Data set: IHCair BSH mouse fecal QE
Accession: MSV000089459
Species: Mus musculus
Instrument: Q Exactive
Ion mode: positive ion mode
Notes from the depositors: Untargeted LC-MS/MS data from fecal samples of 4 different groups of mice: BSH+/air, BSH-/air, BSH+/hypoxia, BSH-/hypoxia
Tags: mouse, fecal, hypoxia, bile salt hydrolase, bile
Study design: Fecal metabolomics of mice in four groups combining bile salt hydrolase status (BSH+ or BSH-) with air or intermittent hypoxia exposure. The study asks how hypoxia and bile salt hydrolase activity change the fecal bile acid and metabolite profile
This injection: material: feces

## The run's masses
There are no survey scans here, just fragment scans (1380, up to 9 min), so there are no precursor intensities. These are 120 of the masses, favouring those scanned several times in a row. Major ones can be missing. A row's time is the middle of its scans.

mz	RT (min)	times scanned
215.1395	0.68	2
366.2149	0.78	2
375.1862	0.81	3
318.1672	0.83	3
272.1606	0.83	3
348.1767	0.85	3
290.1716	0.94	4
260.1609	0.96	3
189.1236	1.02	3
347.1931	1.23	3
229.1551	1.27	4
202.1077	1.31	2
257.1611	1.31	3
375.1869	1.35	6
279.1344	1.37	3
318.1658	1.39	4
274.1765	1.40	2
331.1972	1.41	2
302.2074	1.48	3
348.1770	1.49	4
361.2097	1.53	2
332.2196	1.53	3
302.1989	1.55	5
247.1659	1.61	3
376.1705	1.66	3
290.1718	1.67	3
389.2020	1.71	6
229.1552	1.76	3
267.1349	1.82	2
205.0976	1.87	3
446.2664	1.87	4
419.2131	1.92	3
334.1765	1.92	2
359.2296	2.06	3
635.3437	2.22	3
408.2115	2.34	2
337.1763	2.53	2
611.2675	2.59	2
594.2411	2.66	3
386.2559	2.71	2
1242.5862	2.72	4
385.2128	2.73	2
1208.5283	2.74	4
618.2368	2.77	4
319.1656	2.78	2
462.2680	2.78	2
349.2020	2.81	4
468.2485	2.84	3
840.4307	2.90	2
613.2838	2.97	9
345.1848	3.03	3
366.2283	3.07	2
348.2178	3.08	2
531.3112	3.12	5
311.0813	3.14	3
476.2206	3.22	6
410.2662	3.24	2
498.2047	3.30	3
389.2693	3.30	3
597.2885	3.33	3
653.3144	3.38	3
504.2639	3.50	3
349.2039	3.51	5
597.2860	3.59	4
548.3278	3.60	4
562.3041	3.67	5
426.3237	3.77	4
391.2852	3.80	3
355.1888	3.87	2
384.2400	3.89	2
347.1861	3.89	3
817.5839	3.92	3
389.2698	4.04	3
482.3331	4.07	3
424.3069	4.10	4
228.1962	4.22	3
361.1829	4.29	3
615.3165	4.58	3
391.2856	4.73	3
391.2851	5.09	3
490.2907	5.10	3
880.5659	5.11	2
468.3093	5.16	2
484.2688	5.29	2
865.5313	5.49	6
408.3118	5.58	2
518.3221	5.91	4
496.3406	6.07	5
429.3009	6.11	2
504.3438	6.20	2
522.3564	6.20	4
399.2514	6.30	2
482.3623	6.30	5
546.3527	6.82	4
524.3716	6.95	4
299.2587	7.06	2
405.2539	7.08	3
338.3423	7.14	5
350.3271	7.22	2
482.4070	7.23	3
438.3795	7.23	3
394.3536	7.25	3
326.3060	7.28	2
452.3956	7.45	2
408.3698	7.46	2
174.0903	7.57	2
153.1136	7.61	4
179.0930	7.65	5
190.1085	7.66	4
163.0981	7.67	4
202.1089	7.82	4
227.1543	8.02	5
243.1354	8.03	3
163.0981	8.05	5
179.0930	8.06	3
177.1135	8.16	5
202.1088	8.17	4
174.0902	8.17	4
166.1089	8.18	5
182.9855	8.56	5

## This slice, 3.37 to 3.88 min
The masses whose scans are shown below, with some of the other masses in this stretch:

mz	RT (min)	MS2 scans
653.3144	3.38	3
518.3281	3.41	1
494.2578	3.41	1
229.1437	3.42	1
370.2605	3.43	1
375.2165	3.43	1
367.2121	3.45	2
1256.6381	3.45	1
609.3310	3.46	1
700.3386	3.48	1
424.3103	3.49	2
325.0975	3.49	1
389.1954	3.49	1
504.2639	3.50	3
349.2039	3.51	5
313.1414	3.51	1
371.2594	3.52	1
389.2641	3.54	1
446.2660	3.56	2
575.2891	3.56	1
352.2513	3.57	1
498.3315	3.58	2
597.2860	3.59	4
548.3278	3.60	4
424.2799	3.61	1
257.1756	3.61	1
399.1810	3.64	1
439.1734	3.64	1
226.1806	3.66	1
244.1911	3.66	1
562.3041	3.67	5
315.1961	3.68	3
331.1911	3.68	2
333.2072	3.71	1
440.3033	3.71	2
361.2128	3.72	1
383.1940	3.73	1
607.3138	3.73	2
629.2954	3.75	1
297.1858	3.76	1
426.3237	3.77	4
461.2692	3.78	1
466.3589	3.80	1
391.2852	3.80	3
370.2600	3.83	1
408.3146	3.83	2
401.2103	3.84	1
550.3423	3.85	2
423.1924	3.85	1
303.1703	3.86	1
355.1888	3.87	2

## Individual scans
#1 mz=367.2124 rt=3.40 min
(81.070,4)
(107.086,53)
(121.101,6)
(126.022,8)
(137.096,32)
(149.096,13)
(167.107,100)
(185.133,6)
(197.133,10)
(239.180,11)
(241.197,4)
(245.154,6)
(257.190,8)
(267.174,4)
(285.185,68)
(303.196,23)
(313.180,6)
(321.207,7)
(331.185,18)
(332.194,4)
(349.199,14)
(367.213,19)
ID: Composition C20H31O6+; not identified further. (p = 0.99).
Peaks: 367.213 C20H31O6+ (precursor); 321.207 C19H29O4+ loss of CH2O2; 313.180 C20H25O3+ loss of 3 H2O; 303.196 C19H27O3+ loss of CH2O2 + H2O; 285.185 C19H25O2+; 267.174 C19H23O+; 257.190 C18H25O+ loss of C2H6O5; 245.154 C16H21O2+ loss of C4H10O4; 239.180 C18H23+; 197.133 C15H17+; 185.133 C14H17+ loss of C6H14O6; 167.107 C10H15O2+; 149.096 C10H13O+; 137.096 C9H13O+; 121.101 C9H13+; 107.086 C8H11+; 81.070 C6H9+

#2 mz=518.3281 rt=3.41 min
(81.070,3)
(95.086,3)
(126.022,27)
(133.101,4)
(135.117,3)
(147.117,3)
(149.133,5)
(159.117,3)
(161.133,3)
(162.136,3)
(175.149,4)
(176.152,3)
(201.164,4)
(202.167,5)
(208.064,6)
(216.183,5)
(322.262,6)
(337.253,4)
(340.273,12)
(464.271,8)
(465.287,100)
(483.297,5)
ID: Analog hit: Taurochenodeoxycholic acid | CC(CCC(=O)NCCS(=O)(=O)O)C1CCC2C3C(O)CC4CC(O)CCC4(C)C3CCC12C | [M+NH4]+ | delta +0.9952 | +N -CH. Ion C25H48N3O6S+, neutral C25H44N2O6S. The scaffold is a hypothesis.
Peaks: 208.064 C7H14NO4S+; 201.164 C15H21+; 175.149 C13H19+; 161.133 C12H17+; 159.117 C12H15+; 149.133 C11H17+; 147.117 C11H15+; 135.117 C10H15+; 133.101 C10H13+; 126.022 C2H8NO3S+; 95.086 C7H11+; 81.070 C6H9+

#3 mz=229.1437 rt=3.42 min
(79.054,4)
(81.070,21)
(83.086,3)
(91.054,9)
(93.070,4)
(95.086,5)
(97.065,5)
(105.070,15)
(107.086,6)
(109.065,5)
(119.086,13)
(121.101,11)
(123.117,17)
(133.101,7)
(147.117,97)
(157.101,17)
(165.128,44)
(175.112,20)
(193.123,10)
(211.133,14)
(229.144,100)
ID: Level 3: C12H20O4 | [M+H]+ | FA 12:2;O2 or isomer. Only the carbons, unsaturation and extra oxygens of the chain are known.
Peaks: 229.144 C12H21O4+ (precursor); 193.123 C12H17O2+ loss of 2 H2O; 175.112 C12H15O+ loss of 3 H2O; 165.128 C11H17O+ loss of CH2O2 + H2O; 157.101 C12H13+; 147.117 C11H15+; 133.101 C10H13+; 123.117 C9H15+ loss of C3H6O4; 121.101 C9H13+ loss of C3H8O4; 119.086 C9H11+; 109.065 C7H9O+ loss of C5H12O3; 107.086 C8H11+ loss of C4H10O4; 105.070 C8H9+; 97.065 C6H9O+ loss of C6H12O3; 95.086 C7H11+ loss of C5H10O4; 93.070 C7H9+ loss of C5H12O4; 91.054 C7H7+; 83.086 C6H11+ loss of C6H10O4; 81.070 C6H9+ loss of C6H12O4; 79.054 C6H7+ loss of C6H14O4

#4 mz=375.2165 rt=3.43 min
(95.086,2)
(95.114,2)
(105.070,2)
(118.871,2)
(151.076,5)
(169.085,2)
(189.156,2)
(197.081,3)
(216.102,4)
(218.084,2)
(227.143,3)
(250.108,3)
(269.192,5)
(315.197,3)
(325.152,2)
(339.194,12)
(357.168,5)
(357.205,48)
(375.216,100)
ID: Composition C20H32NaO5+; not identified further. (p = 1.00).
Peaks: 375.216 C20H32NaO5+ (precursor); 357.205 C20H30NaO4+ loss of H2O; 315.197 C20H27O3+; 197.081 C10H13O4+ loss of C10H19NaO; 169.085 C9H13O3+; 151.076 C9H11O2+
Ranked candidates for C20H32O5 [M+Na]+: PGI2, CCCCCC(O)C=CC1C(O)CC2OC(=CCCCC(=O)O)CC21 (15%); PGD2 (LMFA03010004), CCCCCC(O)C=CC1C(=O)CC(O)C1CC=CCCCC(=O)O (10%); not listed (75%)

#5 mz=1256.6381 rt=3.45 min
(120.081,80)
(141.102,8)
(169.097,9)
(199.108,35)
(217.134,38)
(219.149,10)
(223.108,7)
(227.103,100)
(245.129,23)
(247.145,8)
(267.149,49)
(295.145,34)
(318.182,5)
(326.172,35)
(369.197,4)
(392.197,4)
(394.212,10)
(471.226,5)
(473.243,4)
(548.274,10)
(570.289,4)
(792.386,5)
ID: By mass alone: 169.097 C8H13N2O2+, 141.102 C7H13N2O+, 120.081 C8H10N+. Possible markers: 120.081 (phenylalanine immonium). No formula scored well. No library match.

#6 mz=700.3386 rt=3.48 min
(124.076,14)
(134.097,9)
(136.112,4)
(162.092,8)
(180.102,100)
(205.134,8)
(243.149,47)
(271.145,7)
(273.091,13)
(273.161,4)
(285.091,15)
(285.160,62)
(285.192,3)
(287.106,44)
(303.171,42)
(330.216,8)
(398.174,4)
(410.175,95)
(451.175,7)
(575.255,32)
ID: Ion C35H50N5O8S+, likely [M+H]+ of C35H49N5O8S; structure open. (p = 0.92). Class: Tetrapyrroles and derivatives.
Peaks: 575.255 C28H39N4O7S+ loss of C7H11NO; 451.175 C26H27O7+; 410.175 C19H28N3O5S+; 303.171 C17H23N2O3+; 243.149 C15H19N2O+; 205.134 C12H17N2O+; 180.102 C10H14NO2+; 162.092 C10H12NO+; 134.097 C9H12N+; 124.076 C7H10NO+
Ranked candidates for C35H49N5O8S [M+H]+: CCC1=C(C)C(Cc2[nH]c(Cc3[nH]c(CC4NC(=O)C(C)=C4CC)c(C)c3CCC(=O)O)c(CCC(=O)NCCS(=O)(=O)O)c2C)NC1=O (in silico) (6%); CCC1=C(C)C(Cc2[nH]c(Cc3[nH]c(CC4NC(=O)C(C)=C4CC)c(C)c3CCC(=O)NCCS(=O)(=O)O)c(CCC(=O)O)c2C)NC1=O (in silico) (5%); not listed (89%)

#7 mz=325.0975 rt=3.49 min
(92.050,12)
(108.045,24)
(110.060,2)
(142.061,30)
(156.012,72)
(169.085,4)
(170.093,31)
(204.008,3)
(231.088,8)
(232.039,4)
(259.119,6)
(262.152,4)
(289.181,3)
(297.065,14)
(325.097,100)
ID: Ion C13H17N4O4S+, likely [M+H]+ of C13H16N4O4S; structure open. (p = 1.00). Class: Benzene and substituted derivatives.
Peaks: 325.097 C13H17N4O4S+ (precursor); 297.065 C11H13N4O4S+ loss of C2H4; 259.119 C13H15N4O2+ loss of H2O2S; 232.039 C7H10N3O4S+ loss of C6H7N; 231.088 C11H11N4O2+ loss of C2H6O2S; 204.008 C5H6N3O4S+ loss of C8H11N; 170.093 C7H12N3O2+ loss of C6H5NO2S; 156.012 C6H6NO2S+ loss of C7H11N3O2; 142.061 C5H8N3O2+ loss of C8H9NO2S; 108.045 C6H6NO+; 92.050 C6H6N+
Ranked candidates for C13H16N4O4S [M+H]+: CCOc1nc(NS(=O)(=O)c2ccc(N)cc2)cc(OC)n1 (in silico) (9%); CCOc1cc(NS(=O)(=O)c2ccc(N)cc2)nc(OC)n1 (in silico) (5%); CCOc1cc(OC)nc(NS(=O)(=O)c2ccc(N)cc2)n1 (in silico) (3%); not listed (83%)

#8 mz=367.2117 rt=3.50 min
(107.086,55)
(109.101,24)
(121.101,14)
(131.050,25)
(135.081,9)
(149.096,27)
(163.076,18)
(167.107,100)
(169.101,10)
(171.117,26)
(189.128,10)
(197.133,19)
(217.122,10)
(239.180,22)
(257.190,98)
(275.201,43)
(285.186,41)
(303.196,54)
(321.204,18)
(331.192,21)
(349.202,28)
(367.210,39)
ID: Composition C20H31O6+; not identified further. (p = 1.00).
Peaks: 367.210 C20H31O6+ (precursor); 349.202 C20H29O5+ loss of H2O; 331.192 C20H27O4+ loss of 2 H2O; 303.196 C19H27O3+ loss of CH2O2 + H2O; 285.186 C19H25O2+; 275.201 C18H27O2+ loss of C2H4O4; 257.190 C18H25O+ loss of C2H6O5; 239.180 C18H23+; 217.122 C14H17O2+ loss of C6H14O4; 197.133 C15H17+; 189.128 C13H17O+ loss of C7H14O5; 171.117 C13H15+ loss of C7H16O6; 169.101 C13H13+; 167.107 C10H15O2+; 163.076 C10H11O2+; 149.096 C10H13O+; 135.081 C9H11O+; 131.050 C9H7O+; 121.101 C9H13+; 109.101 C8H13+; 107.086 C8H11+

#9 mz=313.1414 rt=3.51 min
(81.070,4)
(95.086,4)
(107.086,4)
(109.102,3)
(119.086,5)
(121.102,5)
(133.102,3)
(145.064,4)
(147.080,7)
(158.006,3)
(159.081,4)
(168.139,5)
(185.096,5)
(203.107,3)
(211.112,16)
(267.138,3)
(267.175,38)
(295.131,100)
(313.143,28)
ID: Mass differences fit H2O to 295.131. By mass alone: 168.139 C10H18NO+, 121.102 C9H13+. No formula scored well. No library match.

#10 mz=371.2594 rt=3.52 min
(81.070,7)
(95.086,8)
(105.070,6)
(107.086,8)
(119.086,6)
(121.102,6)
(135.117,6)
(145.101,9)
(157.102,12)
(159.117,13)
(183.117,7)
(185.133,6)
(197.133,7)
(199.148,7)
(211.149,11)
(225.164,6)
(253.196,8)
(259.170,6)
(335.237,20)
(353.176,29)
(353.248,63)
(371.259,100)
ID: Ion C24H35O3+, likely [M+H-2H2O]+ of C24H38O5; structure open. (p = 0.77).
Peaks: 371.259 C24H35O3+ (precursor); 353.248 C24H33O2+ loss of H2O; 335.237 C24H31O+ loss of 2 H2O; 259.170 C17H23O2+ loss of C7H12O; 253.196 C19H25+ loss of C5H10O3; 225.164 C17H21+ loss of C7H14O3; 211.149 C16H19+ loss of C8H16O3; 199.148 C15H19+ loss of C9H16O3; 197.133 C15H17+ loss of C9H18O3; 185.133 C14H17+ loss of C10H18O3; 183.117 C14H15+ loss of C10H20O3; 159.117 C12H15+; 157.102 C12H13+; 145.101 C11H13+; 135.117 C10H15+; 121.102 C9H13+; 119.086 C9H11+; 107.086 C8H11+; 105.070 C8H9+; 95.086 C7H11+; 81.070 C6H9+
Ranked candidates for C24H38O5 [M+H-2H2O]+: CC(CCC(=O)O)C1CCC2C3C(=CC(O)C12C)C1(C)CCC(O)CC1CC3O (12%); CC(CCC(=O)O)C1CCC2C3C(=O)C(O)C4CC(O)CCC4(C)C3CCC12C (10%); CC(CCC(=O)O)C1CCC2C3C(O)C=C4CC(O)CCC4(C)C3C(O)CC12C (3%); not listed (75%)

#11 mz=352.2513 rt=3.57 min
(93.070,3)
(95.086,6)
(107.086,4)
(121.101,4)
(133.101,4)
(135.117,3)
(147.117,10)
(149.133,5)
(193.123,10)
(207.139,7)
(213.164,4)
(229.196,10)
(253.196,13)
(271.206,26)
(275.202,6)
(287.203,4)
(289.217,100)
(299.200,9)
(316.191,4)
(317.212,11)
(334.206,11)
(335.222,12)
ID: By mass alone: 147.117 C11H15+, 95.086 C7H11+. No formula scored well. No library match.

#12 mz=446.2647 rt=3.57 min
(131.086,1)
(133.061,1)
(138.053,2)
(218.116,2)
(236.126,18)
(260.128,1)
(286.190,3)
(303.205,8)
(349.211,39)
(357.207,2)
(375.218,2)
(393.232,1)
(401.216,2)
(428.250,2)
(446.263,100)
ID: Ion C22H37N3NaO5+, likely [M+Na]+ of C22H37N3O5; structure open. (p = 0.91).
Peaks: 446.263 C22H37N3NaO5+ (precursor); 349.211 C17H30N2NaO4+ loss of C5H7NO; 303.205 C16H28N2NaO2+ loss of C6H9NO3; 286.190 C15H25N3NaO+ loss of C7H12O4; 236.126 C11H19NNaO3+; 218.116 C11H17NNaO2+

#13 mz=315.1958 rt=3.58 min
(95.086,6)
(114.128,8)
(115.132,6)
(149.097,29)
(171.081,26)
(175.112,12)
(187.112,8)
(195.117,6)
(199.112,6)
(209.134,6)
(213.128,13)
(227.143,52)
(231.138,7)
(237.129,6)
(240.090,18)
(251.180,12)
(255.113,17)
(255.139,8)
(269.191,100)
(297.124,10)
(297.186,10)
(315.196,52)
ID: Composition C20H27O3+; not identified further. (p = 1.00). Class: Prenol lipids.
Peaks: 315.196 C20H27O3+ (precursor); 297.186 C20H25O2+ loss of H2O; 269.191 C19H25O+ loss of CH2O2; 255.139 C17H19O2+ loss of C3H8O; 251.180 C19H23+ loss of CH2O2 + H2O; 237.129 C17H17O+; 231.138 C15H19O2+ loss of C5H8O; 227.143 C16H19O+ loss of C4H8O2; 213.128 C15H17O+ loss of C5H10O2; 209.134 C16H17+ loss of C4H10O3; 199.112 C14H15O+ loss of C6H12O2; 195.117 C15H15+ loss of C5H12O3; 187.112 C13H15O+ loss of C7H12O2; 175.112 C12H15O+ loss of C8H12O2; 171.081 C12H11O+ loss of C8H16O2; 149.097 C10H13O+ loss of C10H14O2; 95.086 C7H11+

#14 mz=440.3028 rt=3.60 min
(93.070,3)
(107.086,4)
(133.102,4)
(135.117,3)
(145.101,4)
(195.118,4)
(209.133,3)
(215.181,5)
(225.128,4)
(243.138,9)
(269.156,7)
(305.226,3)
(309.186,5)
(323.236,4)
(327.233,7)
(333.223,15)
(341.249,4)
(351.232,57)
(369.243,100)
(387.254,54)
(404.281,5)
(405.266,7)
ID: Ion C24H42NO6+, likely [M+NH4]+ of C24H38O6; structure open. (p = 0.94). Class: Steroids and steroid derivatives.
Peaks: 405.266 C24H37O5+ loss of H2O + NH3; 404.281 C24H38NO4+ loss of 2 H2O; 387.254 C24H35O4+ loss of 2 H2O + NH3; 369.243 C24H33O3+; 351.232 C24H31O2+; 327.233 C22H31O2+; 323.236 C23H31O+; 309.186 C21H25O2+; 215.181 C16H23+
Ranked candidates for C24H38O6 [M+NH4]+: CC(CCC(=O)O)C1CCC2C3C(=O)C(O)C4CC(O)CCC4(C)C3CC(O)C12C (8%); CC(CCC(=O)O)C1CCC2C3C(O)CC4CC(O)CCC4(C)C3C(O)C(=O)C12C (5%); not listed (87%)

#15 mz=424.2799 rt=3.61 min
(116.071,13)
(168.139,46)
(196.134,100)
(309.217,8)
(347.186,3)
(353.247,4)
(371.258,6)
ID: Ion C22H38N3O5+, likely [M+H]+ of C22H37N3O5; structure open. (p = 0.94).
Peaks: 309.217 C17H29N2O3+ loss of C5H9NO2; 196.134 C11H18NO2+; 168.139 C10H18NO+; 116.071 C5H10NO2+

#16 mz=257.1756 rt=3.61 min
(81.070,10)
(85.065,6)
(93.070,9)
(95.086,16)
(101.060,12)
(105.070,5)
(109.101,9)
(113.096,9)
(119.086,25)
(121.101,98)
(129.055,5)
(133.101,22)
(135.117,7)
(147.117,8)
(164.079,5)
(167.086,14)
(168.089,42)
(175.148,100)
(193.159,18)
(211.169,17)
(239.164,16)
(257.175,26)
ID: Ion C14H25O4+, likely [M+H]+ of C14H24O4; structure open. (p = 0.91).
Peaks: 257.175 C14H25O4+ (precursor); 239.164 C14H23O3+ loss of H2O; 211.169 C13H23O2+ loss of CH2O2; 193.159 C13H21O+ loss of CH2O2 + H2O; 175.148 C13H19+; 147.117 C11H15+; 135.117 C10H15+ loss of C4H10O4; 133.101 C10H13+; 129.055 C6H9O3+ loss of C8H16O; 121.101 C9H13+ loss of C5H12O4; 119.086 C9H11+; 113.096 C7H13O+ loss of C7H12O3; 109.101 C8H13+ loss of C6H12O4; 105.070 C8H9+; 101.060 C5H9O2+ loss of C9H16O2; 95.086 C7H11+ loss of C7H14O4; 93.070 C7H9+ loss of C7H16O4; 85.065 C5H9O+ loss of C9H16O3; 81.070 C6H9+ loss of C8H16O4

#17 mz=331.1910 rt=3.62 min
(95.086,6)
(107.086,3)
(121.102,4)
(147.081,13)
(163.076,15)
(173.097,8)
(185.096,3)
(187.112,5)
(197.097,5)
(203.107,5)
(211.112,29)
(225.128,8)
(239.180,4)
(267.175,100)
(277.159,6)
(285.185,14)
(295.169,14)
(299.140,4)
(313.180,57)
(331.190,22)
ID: Level 3: related to the [M+H-H2O]+ ion of 5,9-dimethyltetracyclo[11.2.1.0,.0,]hexadecane-5,14-dicarboxylic acid, CC1(C(=O)O)CCCC2(C)C3CCC4CC3(CCC12)CC4C(=O)O, with +O -H2 (+13.9793 Da). Ion formula C20H27O4+. The formula is firmer than the structure.
Peaks: 331.190 C20H27O4+ (precursor); 313.180 C20H25O3+ loss of H2O; 295.169 C20H23O2+ loss of 2 H2O; 285.185 C19H25O2+ loss of CH2O2; 277.159 C20H21O+ loss of 3 H2O; 267.175 C19H23O+ loss of CH2O2 + H2O; 239.180 C18H23+ loss of C2H4O4; 225.128 C16H17O+ loss of C4H10O3; 211.112 C15H15O+ loss of C5H12O3; 203.107 C13H15O2+ loss of C7H12O2; 197.097 C14H13O+ loss of C6H14O3; 187.112 C13H15O+ loss of C7H12O3; 185.096 C13H13O+ loss of C7H14O3; 173.097 C12H13O+ loss of C8H14O3; 147.081 C10H11O+ loss of C10H16O3; 121.102 C9H13+; 107.086 C8H11+; 95.086 C7H11+

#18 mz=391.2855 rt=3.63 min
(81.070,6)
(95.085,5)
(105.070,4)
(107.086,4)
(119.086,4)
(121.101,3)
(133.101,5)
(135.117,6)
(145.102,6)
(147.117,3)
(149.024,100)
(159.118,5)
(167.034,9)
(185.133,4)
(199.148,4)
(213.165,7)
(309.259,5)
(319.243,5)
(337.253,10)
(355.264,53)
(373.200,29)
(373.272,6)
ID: Composition C24H39O4+; not identified further. (p = 1.00).
Peaks: 355.264 C24H35O2+ loss of 2 H2O; 337.253 C24H33O+ loss of 3 H2O; 319.243 C24H31+; 309.259 C23H33+; 213.165 C16H21+ loss of C8H18O4; 167.034 C8H7O4+; 159.118 C12H15+; 149.024 C8H5O3+; 145.102 C11H13+; 135.117 C10H15+; 133.101 C10H13+; 119.086 C9H11+; 107.086 C8H11+; 95.085 C7H11+; 81.070 C6H9+

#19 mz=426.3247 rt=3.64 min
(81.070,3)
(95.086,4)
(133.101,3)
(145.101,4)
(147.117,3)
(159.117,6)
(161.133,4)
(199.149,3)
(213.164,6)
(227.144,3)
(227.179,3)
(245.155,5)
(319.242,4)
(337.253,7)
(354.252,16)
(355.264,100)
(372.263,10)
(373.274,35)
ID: [M+NH4]+ of C24H40O5: cholic acid, CC(CCC(=O)O)C1CCC2C3C(O)CC4CC(O)CCC4(C)C3CC(O)C12C, or an isomer much like it. (p = 0.97). Class: Steroids and steroid derivatives.
Peaks: 373.274 C24H37O3+ loss of 2 H2O + NH3; 355.264 C24H35O2+; 337.253 C24H33O+; 213.164 C16H21+; 159.117 C12H15+
Ranked candidates for C24H40O5 [M+NH4]+: cholic acid, CC(CCC(=O)O)C1CCC2C3C(O)CC4CC(O)CCC4(C)C3CC(O)C12C (44%); Muricholic acid, CC(CCC(=O)O)C1CCC2C3C(O)C(O)C4CC(O)CCC4(C)C3CCC12C (10%); CC(CCC(=O)O)C1C(O)CC2C3C(O)CC4CCCCC4(C)C3CC(O)C21C (7%); CC(CCC(=O)O)C1CC(O)C2C3CCC4CC(O)CCC4(C)C3C(O)CC12C (5%); 1,3,12-Trihydroxycholan-24-oic acid, CC(CCC(=O)O)C1CCC2C3CCC4CC(O)CC(O)C4(C)C3CC(O)C12C (4%); not listed (30%)

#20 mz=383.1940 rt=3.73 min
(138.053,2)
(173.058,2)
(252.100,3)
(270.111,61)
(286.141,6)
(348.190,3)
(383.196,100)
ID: Tentative composition C20H28N2NaO4+. (p = 0.60).
Peaks: 383.196 C20H28N2NaO4+ (precursor); 286.141 C15H21NNaO3+ loss of C5H7NO; 270.111 C14H17NNaO3+ loss of C6H11NO; 252.100 C14H15NNaO2+ loss of C6H13NO2

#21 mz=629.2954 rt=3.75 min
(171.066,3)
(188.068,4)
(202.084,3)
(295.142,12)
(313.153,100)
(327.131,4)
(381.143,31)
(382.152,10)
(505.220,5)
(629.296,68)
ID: Ion C33H42N4NaO7+, likely [M+Na]+ of C33H42N4O7; structure open. (p = 0.82). Class: Tetrapyrroles and derivatives.
Peaks: 629.296 C33H42N4NaO7+ (precursor); 505.220 C28H34NaO7+ loss of C5H8N4; 382.152 C22H21N3NaO2+; 381.143 C19H22N2NaO5+; 295.142 C16H20N2NaO2+; 188.068 C9H11NNaO2+

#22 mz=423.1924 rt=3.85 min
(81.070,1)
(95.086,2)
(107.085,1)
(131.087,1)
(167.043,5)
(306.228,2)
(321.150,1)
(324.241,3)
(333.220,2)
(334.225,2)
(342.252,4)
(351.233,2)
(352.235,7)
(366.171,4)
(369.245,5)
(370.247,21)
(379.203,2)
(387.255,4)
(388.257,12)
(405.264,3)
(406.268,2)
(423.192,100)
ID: Composition C19H32N2NaO5S+; not identified further. Another ion of the same compound would help confirm this.

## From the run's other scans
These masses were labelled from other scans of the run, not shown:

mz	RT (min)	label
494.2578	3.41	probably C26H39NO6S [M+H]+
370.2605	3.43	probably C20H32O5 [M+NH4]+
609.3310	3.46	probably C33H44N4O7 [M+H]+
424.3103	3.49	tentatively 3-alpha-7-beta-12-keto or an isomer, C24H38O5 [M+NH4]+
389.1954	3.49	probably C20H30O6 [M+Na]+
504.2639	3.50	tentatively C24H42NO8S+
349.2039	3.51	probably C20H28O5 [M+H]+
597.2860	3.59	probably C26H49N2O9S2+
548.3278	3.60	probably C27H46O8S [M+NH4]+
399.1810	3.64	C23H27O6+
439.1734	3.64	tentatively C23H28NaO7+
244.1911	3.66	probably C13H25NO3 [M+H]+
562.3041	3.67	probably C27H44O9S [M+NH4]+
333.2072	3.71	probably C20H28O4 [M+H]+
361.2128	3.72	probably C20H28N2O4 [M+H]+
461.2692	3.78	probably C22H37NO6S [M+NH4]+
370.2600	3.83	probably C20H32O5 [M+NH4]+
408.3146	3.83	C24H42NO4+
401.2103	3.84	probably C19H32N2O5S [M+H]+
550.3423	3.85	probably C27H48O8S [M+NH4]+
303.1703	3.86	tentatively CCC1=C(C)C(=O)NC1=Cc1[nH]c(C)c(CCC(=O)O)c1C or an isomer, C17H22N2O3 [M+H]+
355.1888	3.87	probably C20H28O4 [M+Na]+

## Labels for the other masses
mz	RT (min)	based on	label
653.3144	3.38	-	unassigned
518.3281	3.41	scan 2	probably C25H44N2O6S [M+NH4]+
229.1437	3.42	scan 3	tentatively FA 12:2;O2 or an isomer, C12H20O4 [M+H]+
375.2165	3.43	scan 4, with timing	probably [M+Na]+ of the molecule that gives 370.2605 (C20H32O5)
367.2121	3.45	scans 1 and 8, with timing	probably [M+H]+ of the molecule that gives 389.1954 (C20H30O6)
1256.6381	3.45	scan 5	unassigned
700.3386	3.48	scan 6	probably C35H49N5O8S [M+H]+
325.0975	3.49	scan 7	probably C13H16N4O4S [M+H]+
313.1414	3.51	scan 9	unassigned
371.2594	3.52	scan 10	probably C24H38O5 [M+H-2H2O]+
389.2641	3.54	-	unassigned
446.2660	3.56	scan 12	probably C22H37N3O5 [M+Na]+
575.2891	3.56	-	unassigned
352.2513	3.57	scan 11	unassigned
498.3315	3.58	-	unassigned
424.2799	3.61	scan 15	probably C22H37N3O5 [M+H]+
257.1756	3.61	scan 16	probably C14H24O4 [M+H]+
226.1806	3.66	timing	probably [M+H-H2O]+ of the molecule that gives 244.1911 (C13H25NO3)
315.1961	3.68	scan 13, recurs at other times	C20H27O3+ (perhaps background, or a peak's tail)
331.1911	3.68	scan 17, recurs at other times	C20H27O4+ (perhaps background, or a peak's tail)
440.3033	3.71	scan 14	probably C24H38O6 [M+NH4]+
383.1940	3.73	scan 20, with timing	probably [M+Na]+ of the molecule that gives 361.2128 (C20H28N2O4)
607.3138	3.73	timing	probably [M+H]+ of the molecule that gives 629.2954 (C33H42N4O7)
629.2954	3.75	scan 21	probably C33H42N4O7 [M+Na]+
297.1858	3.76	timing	probably [M+H-2H2O]+ of the molecule that gives 333.2072 (C20H28O4)
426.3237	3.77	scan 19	cholic acid or an isomer, C24H40O5 [M+NH4]+
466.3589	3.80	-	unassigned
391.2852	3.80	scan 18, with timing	probably [M+H-H2O]+ of the molecule that gives 426.3237 (cholic acid or an isomer)
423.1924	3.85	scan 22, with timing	probably [M+Na]+ of the molecule that gives 401.2103 (C19H32N2O5S)

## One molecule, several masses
- At 3.43 min, 2 masses probably come from one molecule, C20H32O5: 370.2605 [M+NH4]+ and 375.2165 [M+Na]+.
- At 3.49 min, 2 masses probably come from one molecule, C20H30O6: 389.1954 [M+Na]+ and 367.2121 [M+H]+.
- At 3.66 min, 2 masses probably come from one molecule, C13H25NO3: 244.1911 [M+H]+ and 226.1806 [M+H-H2O]+.
- At 3.71 min, 2 masses probably come from one molecule, C20H28O4: 333.2072 [M+H]+ and 297.1858 [M+H-2H2O]+.
- At 3.72 min, 2 masses probably come from one molecule, C20H28N2O4: 361.2128 [M+H]+ and 383.1940 [M+Na]+.
- At 3.75 min, 2 masses probably come from one molecule, C33H42N4O7: 629.2954 [M+Na]+ and 607.3138 [M+H]+.
- At 3.77 min, 2 masses probably come from one molecule, cholic acid or an isomer (C24H40O5): 426.3237 [M+NH4]+ and 391.2852 [M+H-H2O]+.
- At 3.84 min, 2 masses probably come from one molecule, C19H32N2O5S: 401.2103 [M+H]+ and 423.1924 [M+Na]+.